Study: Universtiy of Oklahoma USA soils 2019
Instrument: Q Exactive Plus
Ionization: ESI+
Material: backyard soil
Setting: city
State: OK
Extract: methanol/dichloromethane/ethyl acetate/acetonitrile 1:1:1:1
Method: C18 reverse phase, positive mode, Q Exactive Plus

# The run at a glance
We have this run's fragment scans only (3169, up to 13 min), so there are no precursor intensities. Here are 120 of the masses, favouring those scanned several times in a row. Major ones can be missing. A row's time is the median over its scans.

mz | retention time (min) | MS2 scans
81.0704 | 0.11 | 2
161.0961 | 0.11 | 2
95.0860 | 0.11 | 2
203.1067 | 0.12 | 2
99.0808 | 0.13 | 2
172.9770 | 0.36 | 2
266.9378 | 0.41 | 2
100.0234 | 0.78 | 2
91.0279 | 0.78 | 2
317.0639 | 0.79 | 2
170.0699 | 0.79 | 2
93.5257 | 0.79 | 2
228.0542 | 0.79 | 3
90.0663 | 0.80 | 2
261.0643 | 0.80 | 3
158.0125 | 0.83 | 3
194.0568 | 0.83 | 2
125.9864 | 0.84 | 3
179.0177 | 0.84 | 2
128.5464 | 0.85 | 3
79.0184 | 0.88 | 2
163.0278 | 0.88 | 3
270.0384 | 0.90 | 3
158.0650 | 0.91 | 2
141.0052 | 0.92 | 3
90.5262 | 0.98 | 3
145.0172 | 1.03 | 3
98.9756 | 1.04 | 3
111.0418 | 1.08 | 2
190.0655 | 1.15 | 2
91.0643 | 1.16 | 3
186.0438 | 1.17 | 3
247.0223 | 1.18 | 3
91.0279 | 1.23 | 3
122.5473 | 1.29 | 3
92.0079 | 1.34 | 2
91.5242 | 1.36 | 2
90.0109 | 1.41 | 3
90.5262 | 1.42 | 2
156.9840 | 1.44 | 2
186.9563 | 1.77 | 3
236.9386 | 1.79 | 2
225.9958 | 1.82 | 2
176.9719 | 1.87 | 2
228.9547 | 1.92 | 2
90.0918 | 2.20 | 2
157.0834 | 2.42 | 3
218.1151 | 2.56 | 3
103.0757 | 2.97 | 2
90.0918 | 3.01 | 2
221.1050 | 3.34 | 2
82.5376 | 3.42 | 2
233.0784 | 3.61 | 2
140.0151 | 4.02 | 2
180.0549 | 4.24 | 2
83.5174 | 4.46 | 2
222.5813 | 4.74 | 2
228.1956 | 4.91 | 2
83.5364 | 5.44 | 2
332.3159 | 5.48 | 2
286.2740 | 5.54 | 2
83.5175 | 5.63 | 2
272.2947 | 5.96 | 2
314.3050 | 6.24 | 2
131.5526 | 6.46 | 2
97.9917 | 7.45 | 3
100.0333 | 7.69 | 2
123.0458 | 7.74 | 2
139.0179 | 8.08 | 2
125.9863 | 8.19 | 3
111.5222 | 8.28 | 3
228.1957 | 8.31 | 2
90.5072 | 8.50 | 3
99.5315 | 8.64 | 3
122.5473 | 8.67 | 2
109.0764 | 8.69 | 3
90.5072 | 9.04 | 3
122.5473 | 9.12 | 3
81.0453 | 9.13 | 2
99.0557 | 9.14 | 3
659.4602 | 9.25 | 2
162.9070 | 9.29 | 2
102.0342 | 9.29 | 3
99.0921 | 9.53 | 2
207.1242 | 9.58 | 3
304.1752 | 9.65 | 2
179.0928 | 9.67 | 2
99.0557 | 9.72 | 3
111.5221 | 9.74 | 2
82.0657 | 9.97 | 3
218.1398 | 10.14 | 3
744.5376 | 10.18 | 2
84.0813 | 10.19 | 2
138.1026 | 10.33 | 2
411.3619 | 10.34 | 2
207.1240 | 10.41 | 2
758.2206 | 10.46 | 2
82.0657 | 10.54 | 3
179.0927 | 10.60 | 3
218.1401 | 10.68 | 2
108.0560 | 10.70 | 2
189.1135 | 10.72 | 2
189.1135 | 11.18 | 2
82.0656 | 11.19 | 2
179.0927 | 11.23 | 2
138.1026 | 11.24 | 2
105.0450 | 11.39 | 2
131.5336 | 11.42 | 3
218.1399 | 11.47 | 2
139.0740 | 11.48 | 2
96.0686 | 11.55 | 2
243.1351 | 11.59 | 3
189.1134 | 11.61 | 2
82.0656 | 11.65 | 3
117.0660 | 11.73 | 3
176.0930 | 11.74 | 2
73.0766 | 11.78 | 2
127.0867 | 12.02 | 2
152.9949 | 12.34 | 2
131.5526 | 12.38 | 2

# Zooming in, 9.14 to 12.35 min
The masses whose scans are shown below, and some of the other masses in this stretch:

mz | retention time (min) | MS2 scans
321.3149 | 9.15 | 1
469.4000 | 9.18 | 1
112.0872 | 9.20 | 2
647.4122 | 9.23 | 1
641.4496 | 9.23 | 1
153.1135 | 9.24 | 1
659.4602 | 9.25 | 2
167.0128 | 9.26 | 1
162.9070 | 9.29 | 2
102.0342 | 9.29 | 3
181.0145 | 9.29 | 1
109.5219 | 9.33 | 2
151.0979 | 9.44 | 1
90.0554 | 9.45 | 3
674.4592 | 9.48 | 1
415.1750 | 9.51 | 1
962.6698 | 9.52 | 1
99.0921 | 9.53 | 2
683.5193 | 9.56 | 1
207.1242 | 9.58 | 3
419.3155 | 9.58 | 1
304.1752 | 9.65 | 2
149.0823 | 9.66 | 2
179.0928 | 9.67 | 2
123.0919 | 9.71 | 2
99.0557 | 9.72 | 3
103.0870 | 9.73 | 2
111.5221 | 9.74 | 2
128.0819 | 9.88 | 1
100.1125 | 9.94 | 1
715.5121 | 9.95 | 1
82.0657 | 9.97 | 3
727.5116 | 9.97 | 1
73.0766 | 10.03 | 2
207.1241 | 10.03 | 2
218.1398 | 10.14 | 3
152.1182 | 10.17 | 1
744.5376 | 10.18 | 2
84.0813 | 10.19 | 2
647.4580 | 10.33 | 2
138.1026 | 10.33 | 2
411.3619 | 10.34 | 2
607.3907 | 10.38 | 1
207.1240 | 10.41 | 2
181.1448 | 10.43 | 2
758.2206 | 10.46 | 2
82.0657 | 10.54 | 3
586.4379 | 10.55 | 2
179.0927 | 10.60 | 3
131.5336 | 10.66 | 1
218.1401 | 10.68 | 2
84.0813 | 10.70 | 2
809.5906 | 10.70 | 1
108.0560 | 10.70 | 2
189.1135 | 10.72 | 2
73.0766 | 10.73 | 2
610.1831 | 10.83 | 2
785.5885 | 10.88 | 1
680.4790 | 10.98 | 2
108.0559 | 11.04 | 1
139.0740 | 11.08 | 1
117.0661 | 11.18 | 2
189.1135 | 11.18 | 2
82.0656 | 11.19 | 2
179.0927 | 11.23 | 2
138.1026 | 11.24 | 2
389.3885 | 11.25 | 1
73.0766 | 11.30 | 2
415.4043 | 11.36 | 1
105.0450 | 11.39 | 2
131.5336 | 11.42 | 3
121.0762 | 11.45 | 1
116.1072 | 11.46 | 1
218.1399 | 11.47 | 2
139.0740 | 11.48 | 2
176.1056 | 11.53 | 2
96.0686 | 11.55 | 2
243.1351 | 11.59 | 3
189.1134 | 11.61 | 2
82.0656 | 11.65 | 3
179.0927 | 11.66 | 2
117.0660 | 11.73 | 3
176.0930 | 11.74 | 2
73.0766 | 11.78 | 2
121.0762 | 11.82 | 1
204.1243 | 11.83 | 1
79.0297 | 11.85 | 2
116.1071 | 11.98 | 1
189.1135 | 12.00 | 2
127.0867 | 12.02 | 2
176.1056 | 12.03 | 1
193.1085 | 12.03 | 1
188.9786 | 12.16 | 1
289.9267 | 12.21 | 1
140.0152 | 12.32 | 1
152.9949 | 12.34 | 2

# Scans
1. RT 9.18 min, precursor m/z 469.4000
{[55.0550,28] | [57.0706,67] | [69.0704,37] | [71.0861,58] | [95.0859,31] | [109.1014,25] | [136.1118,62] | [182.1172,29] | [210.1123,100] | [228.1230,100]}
Tentative composition C27H53N2O4+.
Peak assignments:
  228.1230 C11H18NO4+
  210.1123 C11H16NO3+
  182.1172 C10H16NO2+
  136.1118 C9H14N+
  109.1014 C8H13+
  95.0859 C7H11+
  71.0861 C5H11+
  69.0704 C5H9+
  57.0706 C4H9+
  55.0550 C4H7+

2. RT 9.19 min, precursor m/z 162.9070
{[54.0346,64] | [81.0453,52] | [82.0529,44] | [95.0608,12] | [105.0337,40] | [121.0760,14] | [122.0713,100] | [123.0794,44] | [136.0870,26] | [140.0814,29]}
Formula: undetermined. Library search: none.

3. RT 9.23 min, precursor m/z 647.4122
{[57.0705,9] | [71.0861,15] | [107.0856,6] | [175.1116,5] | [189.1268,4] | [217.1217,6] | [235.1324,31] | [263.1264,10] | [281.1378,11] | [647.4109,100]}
Tentative composition C35H60NaO9+. This scan alone may not settle the call.
Peak assignments:
  647.4109 C35H60NaO9+ precursor
  263.1264 C13H20NaO4+
  235.1324 C14H19O3+
  217.1217 C14H17O2+
  189.1268 C13H17O+
  175.1116 C12H15O+
  107.0856 C8H11+
  71.0861 C5H11+
  57.0705 C4H9+

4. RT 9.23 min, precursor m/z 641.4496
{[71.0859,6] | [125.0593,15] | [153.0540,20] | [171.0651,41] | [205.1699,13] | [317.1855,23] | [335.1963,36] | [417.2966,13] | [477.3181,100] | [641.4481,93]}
Fragments with one fitting formula: 71.0859 C5H11+. Formula: undetermined. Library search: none.

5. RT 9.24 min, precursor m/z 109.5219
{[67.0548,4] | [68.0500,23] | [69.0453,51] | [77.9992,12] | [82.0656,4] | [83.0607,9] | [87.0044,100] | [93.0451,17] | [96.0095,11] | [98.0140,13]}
Formula: undetermined. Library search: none.

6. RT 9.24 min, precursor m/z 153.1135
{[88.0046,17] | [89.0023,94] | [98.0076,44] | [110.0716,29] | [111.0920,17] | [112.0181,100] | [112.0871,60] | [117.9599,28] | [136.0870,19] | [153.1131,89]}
Tentative composition C7H13N4+.

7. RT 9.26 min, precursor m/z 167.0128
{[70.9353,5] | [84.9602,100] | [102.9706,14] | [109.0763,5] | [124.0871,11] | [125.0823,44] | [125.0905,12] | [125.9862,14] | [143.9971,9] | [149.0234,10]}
Likely inorganic or metal-containing ion. This scan alone may not settle the call.

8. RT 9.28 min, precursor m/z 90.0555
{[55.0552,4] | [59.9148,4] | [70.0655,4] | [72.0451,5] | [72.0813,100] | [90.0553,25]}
Ion formula C3H8NO2+; adduct and structure open. Some main peaks are unassigned, so the spectrum may be mixed.

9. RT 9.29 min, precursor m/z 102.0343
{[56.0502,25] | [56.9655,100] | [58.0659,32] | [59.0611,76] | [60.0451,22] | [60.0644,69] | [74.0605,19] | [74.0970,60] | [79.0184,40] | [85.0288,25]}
Formula: undetermined. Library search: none.

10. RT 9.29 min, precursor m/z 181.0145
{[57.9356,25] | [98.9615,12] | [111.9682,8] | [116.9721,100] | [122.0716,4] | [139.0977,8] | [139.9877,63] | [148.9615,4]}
Likely inorganic or metal-containing ion.

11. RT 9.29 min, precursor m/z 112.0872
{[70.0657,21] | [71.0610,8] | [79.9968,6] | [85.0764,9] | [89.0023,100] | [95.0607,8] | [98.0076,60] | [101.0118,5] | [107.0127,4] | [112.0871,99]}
C5H10N3+; most likely C5H9N3 as [M+H]+. No structure assigned.

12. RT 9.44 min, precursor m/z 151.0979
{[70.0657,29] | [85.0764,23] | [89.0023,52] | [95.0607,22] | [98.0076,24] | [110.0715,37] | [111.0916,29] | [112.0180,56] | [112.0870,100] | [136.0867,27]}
Ion formula C7H11N4+; adduct and structure open.
Peak assignments:
  112.0870 C5H10N3+ (loss of C2HN)
  111.0916 C6H11N2+ (loss of CN2)
  110.0715 C5H8N3+ (loss of C2H3N)
  95.0607 C5H7N2+ (loss of C2H4N2)
  85.0764 C4H9N2+ (loss of C3H2N2)
  70.0657 C4H8N+ (loss of C3H3N3)

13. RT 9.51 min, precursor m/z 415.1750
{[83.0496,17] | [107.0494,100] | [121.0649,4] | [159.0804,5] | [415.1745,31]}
Precursor ion composition C23H27O7+; no structure assigned.
Peak assignments:
  415.1745 C23H27O7+ precursor
  159.0804 C11H11O+
  107.0494 C7H7O+
  83.0496 C5H7O+

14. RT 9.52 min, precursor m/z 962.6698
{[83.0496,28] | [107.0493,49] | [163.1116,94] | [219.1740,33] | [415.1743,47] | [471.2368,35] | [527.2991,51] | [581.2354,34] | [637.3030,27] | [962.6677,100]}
Fragments with one fitting formula: 107.0493 C7H7O+, 83.0496 C5H7O+. Formula: undetermined. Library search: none.

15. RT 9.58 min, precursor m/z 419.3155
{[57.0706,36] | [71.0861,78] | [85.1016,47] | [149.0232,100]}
The ion is best explained as C26H43O4+.
Peak assignments:
  149.0232 C8H5O3+
  85.1016 C6H13+
  71.0861 C5H11+
  57.0706 C4H9+

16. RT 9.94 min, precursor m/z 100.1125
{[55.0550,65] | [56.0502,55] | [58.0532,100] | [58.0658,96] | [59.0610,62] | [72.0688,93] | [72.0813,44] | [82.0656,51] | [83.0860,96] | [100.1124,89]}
C6H14N+; most likely C6H13N as [M+H]+. No structure assigned.

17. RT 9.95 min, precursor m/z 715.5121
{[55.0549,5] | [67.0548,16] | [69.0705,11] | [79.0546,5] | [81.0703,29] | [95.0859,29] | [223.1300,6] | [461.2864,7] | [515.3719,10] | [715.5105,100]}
Fragments with one fitting formula: 95.0859 C7H11+, 81.0703 C6H9+, 79.0546 C6H7+, 69.0705 C5H9+, 67.0548 C5H7+, 55.0549 C4H7+. Tentative formulas, best first: C41H72NaO8+, score 0.08. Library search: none.

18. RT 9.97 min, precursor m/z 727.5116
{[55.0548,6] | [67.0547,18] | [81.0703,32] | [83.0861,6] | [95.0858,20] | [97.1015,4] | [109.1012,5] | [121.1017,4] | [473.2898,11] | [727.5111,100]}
Tentative composition C42H72NaO8+.
Peak assignments:
  727.5111 C42H72NaO8+ precursor
  121.1017 C9H13+
  109.1012 C8H13+
  97.1015 C7H13+
  95.0858 C7H11+
  83.0861 C6H11+
  81.0703 C6H9+
  67.0547 C5H7+
  55.0548 C4H7+

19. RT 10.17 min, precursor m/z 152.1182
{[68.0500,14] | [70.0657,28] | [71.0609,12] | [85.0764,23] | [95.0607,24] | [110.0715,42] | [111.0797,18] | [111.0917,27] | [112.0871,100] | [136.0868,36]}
Tentative composition C8H14N3+.
Peak assignments:
  136.0868 C7H10N3+ (loss of CH4)
  112.0871 C5H10N3+ (loss of C3H4)
  111.0917 C6H11N2+ (loss of C2H3N)
  110.0715 C5H8N3+ (loss of C3H6)
  95.0607 C5H7N2+ (loss of C3H7N)
  85.0764 C4H9N2+ (loss of C4H5N)
  71.0609 C3H7N2+ (loss of C5H7N)
  70.0657 C4H8N+ (loss of C4H6N2)
  68.0500 C4H6N+ (loss of C4H8N2)

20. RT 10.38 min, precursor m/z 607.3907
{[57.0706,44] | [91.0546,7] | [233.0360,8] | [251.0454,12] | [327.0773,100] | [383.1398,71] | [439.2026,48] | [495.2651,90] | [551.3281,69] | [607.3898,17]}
C38H56O4P+; most likely C38H55O4P as [M+H]+. No structure assigned. Class: Organic phosphoric acids and derivatives.
Possible structures for C38H55O4P [M+H]+ (probability):
  CC(C)(C)c1ccc(OP(=O)(Oc2ccc(C(C)(C)C)cc2C(C)(C)C)Oc2ccc(C(C)(C)C)cc2C(C)(C)C)cc1 (in silico): 15%
  (2-tert-butylphenyl) bis(2,4-ditert-butylphenyl) phosphate, CC(C)(C)c1ccc(OP(=O)(Oc2ccccc2C(C)(C)C)Oc2ccc(C(C)(C)C)cc2C(C)(C)C)c(C(C)(C)C)c1: 14%
  none of these: 71%
Peak assignments:
  607.3898 C38H56O4P+ precursor
  551.3281 C34H48O4P+ (loss of C4H8)
  495.2651 C30H40O4P+ (loss of C8H16)
  439.2026 C26H32O4P+ (loss of C12H24)
  383.1398 C22H24O4P+
  327.0773 C18H16O4P+
  233.0360 C12H10O3P+
  91.0546 C7H7+
  57.0706 C4H9+

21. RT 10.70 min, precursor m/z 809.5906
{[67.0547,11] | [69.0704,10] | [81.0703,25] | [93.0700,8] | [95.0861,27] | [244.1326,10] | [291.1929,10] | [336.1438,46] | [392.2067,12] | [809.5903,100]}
Fragments with one fitting formula: 95.0861 C7H11+, 93.0700 C7H9+, 81.0703 C6H9+, 69.0704 C5H9+, 67.0547 C5H7+. Formula: undetermined. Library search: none.

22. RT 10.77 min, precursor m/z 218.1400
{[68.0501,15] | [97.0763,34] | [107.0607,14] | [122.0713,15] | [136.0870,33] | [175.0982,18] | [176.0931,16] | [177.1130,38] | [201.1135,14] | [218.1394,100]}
Ion formula C11H16N5+; adduct and structure open.
Peak assignments:
  218.1394 C11H16N5+ precursor
  201.1135 C11H13N4+ (loss of NH3)
  176.0931 C8H10N5+ (loss of C3H6)
  175.0982 C9H11N4+ (loss of C2H5N)
  136.0870 C7H10N3+ (loss of C4H6N2)
  122.0713 C6H8N3+ (loss of C5H8N2)
  107.0607 C6H7N2+ (loss of C5H9N3)
  97.0763 C5H9N2+ (loss of C6H7N3)
  68.0501 C4H6N+ (loss of C7H10N4)

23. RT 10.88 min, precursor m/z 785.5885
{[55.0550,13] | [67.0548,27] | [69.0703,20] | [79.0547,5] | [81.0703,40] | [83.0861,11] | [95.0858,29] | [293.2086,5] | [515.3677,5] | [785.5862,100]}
Fragments with one fitting formula: 95.0858 C7H11+, 83.0861 C6H11+, 81.0703 C6H9+, 79.0547 C6H7+, 69.0703 C5H9+, 67.0548 C5H7+, 55.0550 C4H7+. Formula: undetermined. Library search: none.

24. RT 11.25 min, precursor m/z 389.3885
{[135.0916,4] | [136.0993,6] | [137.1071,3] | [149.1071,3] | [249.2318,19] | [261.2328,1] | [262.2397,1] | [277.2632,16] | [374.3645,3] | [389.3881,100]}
Tentative composition C26H49N2+.
Possible structures for C26H48N2 [M+H]+ (probability):
  3,4-didecylbenzene-1,2-diamine, CCCCCCCCCCc1ccc(N)c(N)c1CCCCCCCCCC: 10%
  2,4-didecylbenzene-1,3-diamine, CCCCCCCCCCc1ccc(N)c(CCCCCCCCCC)c1N: 7%
  3,6-didecylbenzene-1,2-diamine, CCCCCCCCCCc1ccc(CCCCCCCCCC)c(N)c1N: 5%
  none of these: 78%
Peak assignments:
  389.3881 C26H49N2+ precursor
  374.3645 C25H46N2+•
  277.2632 C18H33N2+ (loss of C8H16)
  261.2328 C17H29N2+ (loss of C9H20)
  149.1071 C9H13N2+
  137.1071 C8H13N2+
  136.0993 C8H12N2+•
  135.0916 C8H11N2+

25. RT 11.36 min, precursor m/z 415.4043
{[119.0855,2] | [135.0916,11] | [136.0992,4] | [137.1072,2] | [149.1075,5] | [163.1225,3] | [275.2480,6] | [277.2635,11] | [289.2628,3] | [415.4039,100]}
Tentative composition C28H51N2+.
Peak assignments:
  415.4039 C28H51N2+ precursor
  277.2635 C18H33N2+ (loss of C10H18)
  275.2480 C18H31N2+ (loss of C10H20)
  163.1225 C10H15N2+
  149.1075 C9H13N2+
  137.1072 C8H13N2+
  136.0992 C8H12N2+•
  135.0916 C8H11N2+
  119.0855 C9H11+

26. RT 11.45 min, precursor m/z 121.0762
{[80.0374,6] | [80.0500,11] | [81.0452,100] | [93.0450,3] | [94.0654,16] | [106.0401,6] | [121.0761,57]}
Ion formula C7H9N2+; adduct and structure open.
Peak assignments:
  121.0761 C7H9N2+ precursor
  94.0654 C6H8N+ (loss of HCN)
  81.0452 C4H5N2+ (loss of C3H4)
  80.0500 C5H6N+ (loss of C2H3N)

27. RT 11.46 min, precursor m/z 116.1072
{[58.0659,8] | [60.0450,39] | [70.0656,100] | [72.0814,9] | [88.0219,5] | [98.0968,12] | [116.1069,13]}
Ion formula C6H14NO+; adduct and structure open.
Peak assignments:
  116.1069 C6H14NO+ precursor
  98.0968 C6H12N+ (loss of H2O)
  72.0814 C4H10N+ (loss of C2H4O)
  70.0656 C4H8N+ (loss of C2H6O)
  60.0450 C2H6NO+ (loss of C4H8)
  58.0659 C3H8N+ (loss of C3H6O)

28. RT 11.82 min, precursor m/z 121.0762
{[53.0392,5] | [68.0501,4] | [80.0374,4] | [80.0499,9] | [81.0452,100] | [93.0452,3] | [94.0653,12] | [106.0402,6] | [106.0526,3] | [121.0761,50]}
Ion formula C7H9N2+; adduct and structure open.
Peak assignments:
  121.0761 C7H9N2+ precursor
  94.0653 C6H8N+ (loss of HCN)
  81.0452 C4H5N2+ (loss of C3H4)
  80.0499 C5H6N+ (loss of C2H3N)
  53.0392 C4H5+ (loss of C3H4N2)

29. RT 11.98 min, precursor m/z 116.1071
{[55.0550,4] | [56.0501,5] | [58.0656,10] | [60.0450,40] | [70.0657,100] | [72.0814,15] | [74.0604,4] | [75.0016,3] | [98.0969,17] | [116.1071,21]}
Ion formula C6H14NO+; adduct and structure open.
Peak assignments:
  116.1071 C6H14NO+ precursor
  98.0969 C6H12N+ (loss of H2O)
  72.0814 C4H10N+ (loss of C2H4O)
  70.0657 C4H8N+ (loss of C2H6O)
  60.0450 C2H6NO+ (loss of C4H8)
  58.0656 C3H8N+ (loss of C3H6O)
  56.0501 C3H6N+ (loss of C3H8O)
  55.0550 C4H7+ (loss of C2H7NO)

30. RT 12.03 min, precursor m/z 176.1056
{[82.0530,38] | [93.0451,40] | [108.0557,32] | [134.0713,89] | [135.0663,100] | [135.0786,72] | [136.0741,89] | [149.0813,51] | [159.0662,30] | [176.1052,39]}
Fragments with one fitting formula: 134.0713 C7H8N3+, 108.0557 C5H6N3+. Formula: undetermined. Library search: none.

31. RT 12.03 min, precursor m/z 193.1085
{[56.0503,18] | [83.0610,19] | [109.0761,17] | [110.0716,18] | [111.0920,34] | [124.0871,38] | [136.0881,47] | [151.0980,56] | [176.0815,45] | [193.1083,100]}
Tentative composition C9H13N4O+.
Peak assignments:
  193.1083 C9H13N4O+ precursor
  176.0815 C9H10N3O+ (loss of NH3)
  151.0980 C7H11N4+ (loss of C2H2O)
  136.0881 C7H10N3+ (loss of C2H3NO)
  124.0871 C6H10N3+ (loss of C3H3NO)
  111.0920 C6H11N2+ (loss of C3H2N2O)
  110.0716 C5H8N3+ (loss of C4H5NO)
  109.0761 C6H9N2+ (loss of C3H4N2O)
  83.0610 C4H7N2+ (loss of C5H6N2O)
  56.0503 C3H6N+ (loss of C6H7N3O)

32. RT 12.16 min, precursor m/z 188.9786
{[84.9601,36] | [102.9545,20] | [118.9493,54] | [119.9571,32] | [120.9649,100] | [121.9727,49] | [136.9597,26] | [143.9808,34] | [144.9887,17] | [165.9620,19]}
Likely inorganic or metal-containing ion.

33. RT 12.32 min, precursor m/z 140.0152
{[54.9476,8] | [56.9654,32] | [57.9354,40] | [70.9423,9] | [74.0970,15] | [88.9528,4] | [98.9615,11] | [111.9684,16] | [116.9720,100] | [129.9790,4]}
Likely inorganic or metal-containing ion.

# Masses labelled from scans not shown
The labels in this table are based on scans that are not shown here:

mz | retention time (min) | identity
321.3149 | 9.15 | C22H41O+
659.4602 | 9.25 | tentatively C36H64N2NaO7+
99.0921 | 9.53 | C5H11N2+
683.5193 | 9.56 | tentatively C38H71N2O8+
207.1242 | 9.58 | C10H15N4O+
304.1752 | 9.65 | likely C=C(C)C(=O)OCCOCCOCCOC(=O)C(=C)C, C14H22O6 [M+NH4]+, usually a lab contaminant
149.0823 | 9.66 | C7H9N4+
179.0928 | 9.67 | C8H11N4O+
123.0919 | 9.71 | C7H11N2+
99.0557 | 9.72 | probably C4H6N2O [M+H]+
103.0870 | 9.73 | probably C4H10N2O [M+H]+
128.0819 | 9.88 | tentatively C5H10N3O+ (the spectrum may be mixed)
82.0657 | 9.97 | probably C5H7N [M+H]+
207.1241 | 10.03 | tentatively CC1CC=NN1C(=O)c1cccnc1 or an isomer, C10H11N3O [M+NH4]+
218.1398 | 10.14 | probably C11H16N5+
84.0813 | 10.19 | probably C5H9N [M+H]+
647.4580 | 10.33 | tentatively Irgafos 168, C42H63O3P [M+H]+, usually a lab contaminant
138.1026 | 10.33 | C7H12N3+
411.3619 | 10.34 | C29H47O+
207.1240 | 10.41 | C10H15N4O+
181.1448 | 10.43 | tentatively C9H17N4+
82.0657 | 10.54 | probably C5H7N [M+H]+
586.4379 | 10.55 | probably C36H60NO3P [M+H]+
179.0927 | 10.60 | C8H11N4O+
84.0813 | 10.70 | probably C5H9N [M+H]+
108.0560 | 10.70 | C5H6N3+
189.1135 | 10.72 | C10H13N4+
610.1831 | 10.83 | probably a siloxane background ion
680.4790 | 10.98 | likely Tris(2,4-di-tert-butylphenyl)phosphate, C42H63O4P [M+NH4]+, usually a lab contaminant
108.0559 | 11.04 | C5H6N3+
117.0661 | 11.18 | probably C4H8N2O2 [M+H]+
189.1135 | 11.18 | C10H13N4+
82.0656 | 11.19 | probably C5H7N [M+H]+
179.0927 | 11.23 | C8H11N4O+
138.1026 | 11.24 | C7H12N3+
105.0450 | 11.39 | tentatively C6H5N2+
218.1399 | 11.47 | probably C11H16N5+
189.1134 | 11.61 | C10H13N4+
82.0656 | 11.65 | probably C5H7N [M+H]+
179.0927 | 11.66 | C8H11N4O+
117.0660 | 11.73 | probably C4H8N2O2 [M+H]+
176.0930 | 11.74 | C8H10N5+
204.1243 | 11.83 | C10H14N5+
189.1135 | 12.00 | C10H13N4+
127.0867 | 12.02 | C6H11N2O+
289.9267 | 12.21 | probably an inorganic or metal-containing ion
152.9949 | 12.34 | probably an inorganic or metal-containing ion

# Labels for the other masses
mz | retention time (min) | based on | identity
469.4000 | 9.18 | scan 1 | tentatively C27H53N2O4+
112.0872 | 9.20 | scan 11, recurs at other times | probably C5H9N3 [M+H]+ (perhaps background, or a peak's tail)
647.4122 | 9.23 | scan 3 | tentatively C35H60NaO9+
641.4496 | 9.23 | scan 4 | unlabelled
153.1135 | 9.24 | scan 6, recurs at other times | tentatively C7H13N4+ (perhaps background, or a peak's tail)
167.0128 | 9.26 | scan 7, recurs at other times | probably an inorganic or metal-containing ion (perhaps background, or a peak's tail)
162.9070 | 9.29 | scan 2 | unlabelled
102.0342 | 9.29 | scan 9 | unlabelled
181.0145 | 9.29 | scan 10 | probably an inorganic or metal-containing ion
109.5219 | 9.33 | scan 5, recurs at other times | unlabelled (perhaps background, or a peak's tail)
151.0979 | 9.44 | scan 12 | C7H11N4+
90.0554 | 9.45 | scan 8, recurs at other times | probably C3H8NO2+ (the spectrum may be mixed) (perhaps background, or a peak's tail)
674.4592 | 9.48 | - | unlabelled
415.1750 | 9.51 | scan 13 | C23H27O7+
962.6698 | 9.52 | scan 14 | unlabelled
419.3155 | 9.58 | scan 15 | C26H43O4+
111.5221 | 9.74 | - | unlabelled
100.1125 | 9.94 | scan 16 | probably C6H13N [M+H]+
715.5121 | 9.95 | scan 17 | unlabelled
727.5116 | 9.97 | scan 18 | tentatively C42H72NaO8+
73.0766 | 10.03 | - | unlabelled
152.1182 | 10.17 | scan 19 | tentatively C8H14N3+
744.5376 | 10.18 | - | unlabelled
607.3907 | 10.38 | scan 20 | probably C38H55O4P [M+H]+
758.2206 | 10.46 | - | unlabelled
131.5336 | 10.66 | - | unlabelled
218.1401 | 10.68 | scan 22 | C11H16N5+
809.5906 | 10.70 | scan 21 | unlabelled
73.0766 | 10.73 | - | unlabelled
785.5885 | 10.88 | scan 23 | unlabelled
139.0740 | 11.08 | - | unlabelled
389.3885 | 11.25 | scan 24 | tentatively C26H49N2+
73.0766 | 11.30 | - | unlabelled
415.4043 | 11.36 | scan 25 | tentatively C28H51N2+
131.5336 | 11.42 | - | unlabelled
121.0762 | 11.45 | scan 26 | C7H9N2+
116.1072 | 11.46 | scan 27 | C6H14NO+
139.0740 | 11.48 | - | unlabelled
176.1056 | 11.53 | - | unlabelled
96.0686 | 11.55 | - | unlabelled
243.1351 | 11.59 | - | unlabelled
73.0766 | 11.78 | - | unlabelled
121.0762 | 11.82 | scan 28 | C7H9N2+
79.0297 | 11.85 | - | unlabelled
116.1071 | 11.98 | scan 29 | C6H14NO+
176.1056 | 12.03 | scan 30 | unlabelled
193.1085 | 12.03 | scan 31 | tentatively C9H13N4O+
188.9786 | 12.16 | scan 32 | probably an inorganic or metal-containing ion
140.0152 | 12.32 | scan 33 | probably an inorganic or metal-containing ion